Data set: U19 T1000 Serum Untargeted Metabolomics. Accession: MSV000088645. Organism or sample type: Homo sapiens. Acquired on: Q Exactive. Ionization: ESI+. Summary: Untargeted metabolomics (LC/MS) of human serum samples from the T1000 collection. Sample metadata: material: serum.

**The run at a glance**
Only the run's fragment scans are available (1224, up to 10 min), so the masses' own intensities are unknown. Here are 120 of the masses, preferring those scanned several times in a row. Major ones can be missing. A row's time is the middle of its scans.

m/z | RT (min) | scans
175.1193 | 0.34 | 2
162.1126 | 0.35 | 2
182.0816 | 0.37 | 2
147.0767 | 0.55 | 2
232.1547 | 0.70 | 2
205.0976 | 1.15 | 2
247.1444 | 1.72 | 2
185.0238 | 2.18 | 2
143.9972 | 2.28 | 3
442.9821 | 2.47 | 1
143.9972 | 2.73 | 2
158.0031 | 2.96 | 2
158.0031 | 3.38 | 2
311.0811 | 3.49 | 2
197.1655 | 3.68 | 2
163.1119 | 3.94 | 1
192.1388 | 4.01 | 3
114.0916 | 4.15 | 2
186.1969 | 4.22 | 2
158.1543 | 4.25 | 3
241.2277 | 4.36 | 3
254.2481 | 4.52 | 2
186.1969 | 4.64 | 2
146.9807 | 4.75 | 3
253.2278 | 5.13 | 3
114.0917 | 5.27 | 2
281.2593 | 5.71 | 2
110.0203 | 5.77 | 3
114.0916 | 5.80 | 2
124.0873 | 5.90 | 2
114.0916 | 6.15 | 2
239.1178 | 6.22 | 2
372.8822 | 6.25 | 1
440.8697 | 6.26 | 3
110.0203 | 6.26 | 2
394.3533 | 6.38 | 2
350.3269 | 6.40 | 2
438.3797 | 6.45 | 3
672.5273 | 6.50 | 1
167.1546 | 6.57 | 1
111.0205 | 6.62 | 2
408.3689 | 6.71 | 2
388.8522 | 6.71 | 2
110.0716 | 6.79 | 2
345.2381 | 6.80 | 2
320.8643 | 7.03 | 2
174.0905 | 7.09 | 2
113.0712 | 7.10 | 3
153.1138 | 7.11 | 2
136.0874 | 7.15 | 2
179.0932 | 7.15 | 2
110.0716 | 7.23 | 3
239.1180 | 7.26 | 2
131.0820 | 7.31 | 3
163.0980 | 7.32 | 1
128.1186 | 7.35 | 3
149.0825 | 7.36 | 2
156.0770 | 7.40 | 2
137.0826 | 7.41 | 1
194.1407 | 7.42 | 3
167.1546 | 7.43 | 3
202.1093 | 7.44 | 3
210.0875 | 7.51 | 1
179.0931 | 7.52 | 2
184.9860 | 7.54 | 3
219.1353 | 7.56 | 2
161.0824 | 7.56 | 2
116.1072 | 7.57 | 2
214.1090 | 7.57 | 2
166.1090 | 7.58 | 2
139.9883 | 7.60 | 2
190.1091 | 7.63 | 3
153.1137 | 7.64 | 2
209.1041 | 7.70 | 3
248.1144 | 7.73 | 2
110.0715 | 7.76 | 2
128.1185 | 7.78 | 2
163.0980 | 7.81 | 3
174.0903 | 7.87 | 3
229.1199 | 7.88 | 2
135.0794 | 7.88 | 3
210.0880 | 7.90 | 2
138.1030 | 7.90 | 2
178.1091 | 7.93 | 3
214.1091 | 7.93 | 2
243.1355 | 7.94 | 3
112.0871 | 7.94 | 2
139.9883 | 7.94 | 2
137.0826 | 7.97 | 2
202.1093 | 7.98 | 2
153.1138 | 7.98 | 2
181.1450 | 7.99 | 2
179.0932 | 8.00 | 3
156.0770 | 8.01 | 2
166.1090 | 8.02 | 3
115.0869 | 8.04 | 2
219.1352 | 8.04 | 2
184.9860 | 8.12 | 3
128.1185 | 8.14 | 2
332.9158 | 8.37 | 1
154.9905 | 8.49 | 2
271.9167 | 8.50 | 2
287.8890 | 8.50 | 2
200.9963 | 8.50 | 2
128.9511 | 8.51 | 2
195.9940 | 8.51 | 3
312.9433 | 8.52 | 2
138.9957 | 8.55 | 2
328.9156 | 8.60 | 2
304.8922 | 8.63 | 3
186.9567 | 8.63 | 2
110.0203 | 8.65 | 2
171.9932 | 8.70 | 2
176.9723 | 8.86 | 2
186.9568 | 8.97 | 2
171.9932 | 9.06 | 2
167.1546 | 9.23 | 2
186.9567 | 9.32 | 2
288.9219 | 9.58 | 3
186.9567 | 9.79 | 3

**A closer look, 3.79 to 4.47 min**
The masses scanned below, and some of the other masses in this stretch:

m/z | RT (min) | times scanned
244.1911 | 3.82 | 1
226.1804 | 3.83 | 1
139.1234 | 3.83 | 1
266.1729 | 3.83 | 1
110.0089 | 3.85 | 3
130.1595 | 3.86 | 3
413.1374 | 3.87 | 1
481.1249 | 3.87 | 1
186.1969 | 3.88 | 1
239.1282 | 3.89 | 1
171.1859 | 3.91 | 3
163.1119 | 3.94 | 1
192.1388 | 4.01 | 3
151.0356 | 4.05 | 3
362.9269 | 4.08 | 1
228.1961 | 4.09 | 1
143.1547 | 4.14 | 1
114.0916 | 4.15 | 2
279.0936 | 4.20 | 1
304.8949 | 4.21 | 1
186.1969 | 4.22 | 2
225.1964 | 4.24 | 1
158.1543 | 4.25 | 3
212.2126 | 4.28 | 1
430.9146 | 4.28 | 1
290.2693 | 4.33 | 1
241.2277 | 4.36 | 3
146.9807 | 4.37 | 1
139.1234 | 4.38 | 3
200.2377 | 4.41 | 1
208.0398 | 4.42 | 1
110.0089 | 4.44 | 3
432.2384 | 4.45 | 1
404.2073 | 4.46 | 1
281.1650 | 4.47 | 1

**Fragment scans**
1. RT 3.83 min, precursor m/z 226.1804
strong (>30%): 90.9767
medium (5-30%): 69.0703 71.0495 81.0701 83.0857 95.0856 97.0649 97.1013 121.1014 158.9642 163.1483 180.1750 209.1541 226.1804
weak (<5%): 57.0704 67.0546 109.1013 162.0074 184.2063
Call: Ion formula probably C13H24NO2+. Much of the strong signal is not assigned to this ion.

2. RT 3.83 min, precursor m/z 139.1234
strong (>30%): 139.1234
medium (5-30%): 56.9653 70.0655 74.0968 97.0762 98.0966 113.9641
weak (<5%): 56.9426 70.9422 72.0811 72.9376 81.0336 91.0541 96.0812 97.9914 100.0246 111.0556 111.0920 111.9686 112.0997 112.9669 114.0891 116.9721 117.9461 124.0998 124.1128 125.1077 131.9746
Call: Ion formula probably C8H15N2+. This spectrum alone may not be enough to confirm it. (p = 0.73).
Peak formulas, by exact mass: m/z 70.0655 C4H8N+ (loss of C4H7N); m/z 72.0811 C4H10N+ (loss of C4H5N); m/z 74.0968 C4H12N+ (loss of C4H3N); m/z 96.0812 C6H10N+ (loss of C2H5N); m/z 97.0762 C5H9N2+ (loss of C3H6); m/z 98.0966 C6H12N+ (loss of C2H3N); m/z 111.0920 C6H11N2+ (loss of C2H4); m/z 125.1077 C7H13N2+ (loss of CH2); m/z 139.1234 C8H15N2+ precursor

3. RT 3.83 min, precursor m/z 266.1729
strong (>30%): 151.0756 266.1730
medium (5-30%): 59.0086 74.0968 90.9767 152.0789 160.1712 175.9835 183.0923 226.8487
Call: The ion is C13H25NNaO3+. Another ion of the same compound would help confirm this.

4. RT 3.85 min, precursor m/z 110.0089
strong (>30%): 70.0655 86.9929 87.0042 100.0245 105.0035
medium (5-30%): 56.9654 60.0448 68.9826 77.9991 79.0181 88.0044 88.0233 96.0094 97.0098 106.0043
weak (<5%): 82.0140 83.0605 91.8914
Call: Likely magnesium adduct ion: MgC3H4NO2+. (p = 0.94)

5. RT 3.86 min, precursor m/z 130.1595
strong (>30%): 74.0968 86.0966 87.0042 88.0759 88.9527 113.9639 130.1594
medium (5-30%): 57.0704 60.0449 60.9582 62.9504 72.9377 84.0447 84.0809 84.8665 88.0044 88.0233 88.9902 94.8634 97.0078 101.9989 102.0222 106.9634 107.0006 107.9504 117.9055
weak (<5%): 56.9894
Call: Ion formula probably C8H20N+. This scan alone may not settle the call.

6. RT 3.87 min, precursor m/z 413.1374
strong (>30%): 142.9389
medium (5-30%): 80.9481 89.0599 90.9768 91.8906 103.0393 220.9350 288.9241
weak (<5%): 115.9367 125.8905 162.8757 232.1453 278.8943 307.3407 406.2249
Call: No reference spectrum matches. No formula scored well. Low-mass fragments fit 103.0393 C4H7O3+, 89.0599 C4H9O2+.

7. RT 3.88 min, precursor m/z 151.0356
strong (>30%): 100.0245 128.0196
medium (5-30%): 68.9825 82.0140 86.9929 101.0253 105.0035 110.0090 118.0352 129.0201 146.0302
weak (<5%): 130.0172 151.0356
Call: Likely magnesium adduct ion: MgC5H7N2O2+. (p = 0.79)

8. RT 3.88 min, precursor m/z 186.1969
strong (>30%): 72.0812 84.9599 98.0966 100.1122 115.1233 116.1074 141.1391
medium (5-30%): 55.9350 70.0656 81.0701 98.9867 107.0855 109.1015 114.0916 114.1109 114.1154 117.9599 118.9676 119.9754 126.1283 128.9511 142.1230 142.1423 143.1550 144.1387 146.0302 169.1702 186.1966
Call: Ion C10H24N3+, likely [M+H]+ of C10H23N3; structure open. (p = 0.80).
Peak formulas, by exact mass: m/z 70.0656 C4H8N+; m/z 72.0812 C4H10N+; m/z 81.0701 C6H9+; m/z 98.0966 C6H12N+ (loss of C4H12N2); m/z 100.1122 C6H14N+ (loss of C4H10N2); m/z 115.1233 C6H15N2+ (loss of C4H9N); m/z 126.1283 C8H16N+ (loss of C2H8N2); m/z 141.1391 C8H17N2+ (loss of C2H7N); m/z 143.1550 C8H19N2+ (loss of C2H5N); m/z 169.1702 C10H21N2+ (loss of NH3); m/z 186.1966 C10H24N3+ precursor

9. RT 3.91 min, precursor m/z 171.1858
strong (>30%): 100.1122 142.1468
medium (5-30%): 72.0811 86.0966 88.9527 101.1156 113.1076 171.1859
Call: Ion C10H23N2+, likely [M+H]+ of C10H22N2; structure open. (p = 0.88).
Peak formulas, by exact mass: m/z 72.0811 C4H10N+ (loss of C6H13N); m/z 86.0966 C5H12N+ (loss of C5H11N); m/z 100.1122 C6H14N+ (loss of C4H9N); m/z 113.1076 C6H13N2+ (loss of C4H10); m/z 171.1859 C10H23N2+ precursor
Possible structures for C10H22N2 [M+H]+ (probability): N,N,N',N'-tetraethylethene-1,2-diamine, CCN(C=CN(CC)CC)CC 0.17; not listed 0.83

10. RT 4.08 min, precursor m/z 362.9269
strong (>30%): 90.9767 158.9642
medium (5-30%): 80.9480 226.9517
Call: Reads as salt cluster ion. (p = 0.94)

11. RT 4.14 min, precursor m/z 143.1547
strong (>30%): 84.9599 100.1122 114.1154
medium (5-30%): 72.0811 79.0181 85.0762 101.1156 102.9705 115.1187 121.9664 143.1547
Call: Ion C8H19N2+, likely [M+H]+ of C8H18N2; structure open. (p = 0.75).
Peak formulas, by exact mass: m/z 72.0811 C4H10N+ (loss of C4H9N); m/z 85.0762 C4H9N2+ (loss of C4H10); m/z 100.1122 C6H14N+ (loss of C2H5N); m/z 143.1547 C8H19N2+ precursor

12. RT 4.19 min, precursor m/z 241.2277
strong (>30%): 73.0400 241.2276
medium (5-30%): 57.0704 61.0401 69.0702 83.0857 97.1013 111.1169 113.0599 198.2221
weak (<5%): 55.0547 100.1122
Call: Ion C14H29N2O+, likely [M+H]+ of C14H28N2O; structure open. (p = 0.90).
Peak formulas, by exact mass: m/z 55.0547 C4H7+; m/z 57.0704 C4H9+; m/z 69.0702 C5H9+; m/z 73.0400 C2H5N2O+; m/z 83.0857 C6H11+; m/z 97.1013 C7H13+; m/z 100.1122 C6H14N+; m/z 111.1169 C8H15+; m/z 198.2221 C13H28N+ (loss of HNCO); m/z 241.2276 C14H29N2O+ precursor
Possible structures for C14H28N2O [M+H]+ (probability): 4-undecylimidazolidin-2-one, CCCCCCCCCCCC1CNC(=O)N1 0.08; 5,5-dipentyl-1,3-diazinan-2-one, CCCCCC1(CCCCC)CNC(=O)NC1 0.07; 4,5,6-tri(propan-2-yl)-1,3-diazepan-2-one, CC(C)C1CNC(=O)NC(C(C)C)C1C(C)C 0.04; CCCCCC1(CCCCC)CCNC(=O)N1 (in silico) 0.03; not listed 0.78

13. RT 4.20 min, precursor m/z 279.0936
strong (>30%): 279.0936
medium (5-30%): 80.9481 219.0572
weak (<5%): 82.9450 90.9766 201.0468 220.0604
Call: Ion formula probably C18H16OP+.

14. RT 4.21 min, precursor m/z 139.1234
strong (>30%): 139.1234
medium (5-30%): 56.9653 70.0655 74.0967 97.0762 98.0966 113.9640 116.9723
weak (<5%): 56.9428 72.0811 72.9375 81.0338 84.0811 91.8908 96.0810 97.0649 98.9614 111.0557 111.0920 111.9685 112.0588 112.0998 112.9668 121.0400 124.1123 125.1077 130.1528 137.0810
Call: Ion formula probably C8H15N2+. This scan alone may not settle the call. (p = 0.72).
Peak formulas, by exact mass: m/z 70.0655 C4H8N+ (loss of C4H7N); m/z 72.0811 C4H10N+ (loss of C4H5N); m/z 74.0967 C4H12N+ (loss of C4H3N); m/z 84.0811 C5H10N+ (loss of C3H5N); m/z 96.0810 C6H10N+ (loss of C2H5N); m/z 97.0762 C5H9N2+ (loss of C3H6); m/z 98.0966 C6H12N+ (loss of C2H3N); m/z 111.0920 C6H11N2+ (loss of C2H4); m/z 125.1077 C7H13N2+ (loss of CH2); m/z 139.1234 C8H15N2+ precursor

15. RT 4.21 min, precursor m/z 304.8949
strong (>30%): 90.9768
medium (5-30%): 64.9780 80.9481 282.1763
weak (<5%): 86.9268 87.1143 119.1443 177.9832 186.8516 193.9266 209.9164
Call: Reads as inorganic or metal-containing ion. (p = 0.65)

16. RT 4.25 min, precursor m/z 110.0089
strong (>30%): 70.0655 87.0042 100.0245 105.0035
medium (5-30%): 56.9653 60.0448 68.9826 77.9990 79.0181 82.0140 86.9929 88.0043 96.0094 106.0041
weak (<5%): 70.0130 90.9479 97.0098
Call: Likely magnesium adduct ion: MgC3H4NO2+. (p = 0.94)

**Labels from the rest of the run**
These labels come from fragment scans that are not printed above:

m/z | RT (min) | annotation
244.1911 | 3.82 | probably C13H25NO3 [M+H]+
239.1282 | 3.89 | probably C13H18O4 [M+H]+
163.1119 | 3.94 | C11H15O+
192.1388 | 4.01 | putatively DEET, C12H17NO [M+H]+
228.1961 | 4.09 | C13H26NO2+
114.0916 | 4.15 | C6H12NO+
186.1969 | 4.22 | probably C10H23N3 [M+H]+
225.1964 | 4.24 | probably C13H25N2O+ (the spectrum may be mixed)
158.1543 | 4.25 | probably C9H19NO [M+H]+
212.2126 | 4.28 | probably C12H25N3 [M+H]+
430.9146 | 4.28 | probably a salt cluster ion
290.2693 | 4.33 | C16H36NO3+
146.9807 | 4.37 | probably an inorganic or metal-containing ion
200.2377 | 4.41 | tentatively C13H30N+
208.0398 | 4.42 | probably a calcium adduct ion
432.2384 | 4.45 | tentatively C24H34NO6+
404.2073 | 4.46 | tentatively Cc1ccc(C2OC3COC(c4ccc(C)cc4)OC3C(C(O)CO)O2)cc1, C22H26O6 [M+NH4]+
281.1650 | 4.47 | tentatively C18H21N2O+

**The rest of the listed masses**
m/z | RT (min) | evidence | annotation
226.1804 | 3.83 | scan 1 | tentatively C13H24NO2+ (the spectrum may be mixed)
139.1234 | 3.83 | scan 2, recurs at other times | tentatively C8H15N2+ (perhaps background, or a peak's tail)
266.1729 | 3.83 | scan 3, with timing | probably [M+Na]+ of the molecule that gives 244.1911 (C13H25NO3)
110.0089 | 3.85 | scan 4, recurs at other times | probably a magnesium adduct ion (perhaps background, or a peak's tail)
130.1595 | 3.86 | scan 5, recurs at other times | tentatively C8H20N+ (perhaps background, or a peak's tail)
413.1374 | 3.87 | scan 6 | not assigned
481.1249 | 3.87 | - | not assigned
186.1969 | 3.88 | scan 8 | probably C10H23N3 [M+H]+
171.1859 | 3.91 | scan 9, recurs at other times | probably C10H22N2 [M+H]+ (perhaps background, or a peak's tail)
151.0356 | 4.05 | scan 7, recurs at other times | probably a magnesium adduct ion (perhaps background, or a peak's tail)
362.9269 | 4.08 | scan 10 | probably a salt cluster ion
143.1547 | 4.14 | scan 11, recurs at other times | probably C8H18N2 [M+H]+ (perhaps background, or a peak's tail)
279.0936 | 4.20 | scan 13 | tentatively C18H16OP+
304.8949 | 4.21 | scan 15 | probably an inorganic or metal-containing ion
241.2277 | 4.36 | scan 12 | probably C14H28N2O [M+H]+
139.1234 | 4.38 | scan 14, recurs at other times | tentatively C8H15N2+ (perhaps background, or a peak's tail)
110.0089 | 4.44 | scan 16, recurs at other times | probably a magnesium adduct ion (perhaps background, or a peak's tail)

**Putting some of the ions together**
- At 3.82 min, 2 masses probably come from one molecule, C13H25NO3: 244.1911 [M+H]+ and 266.1729 [M+Na]+.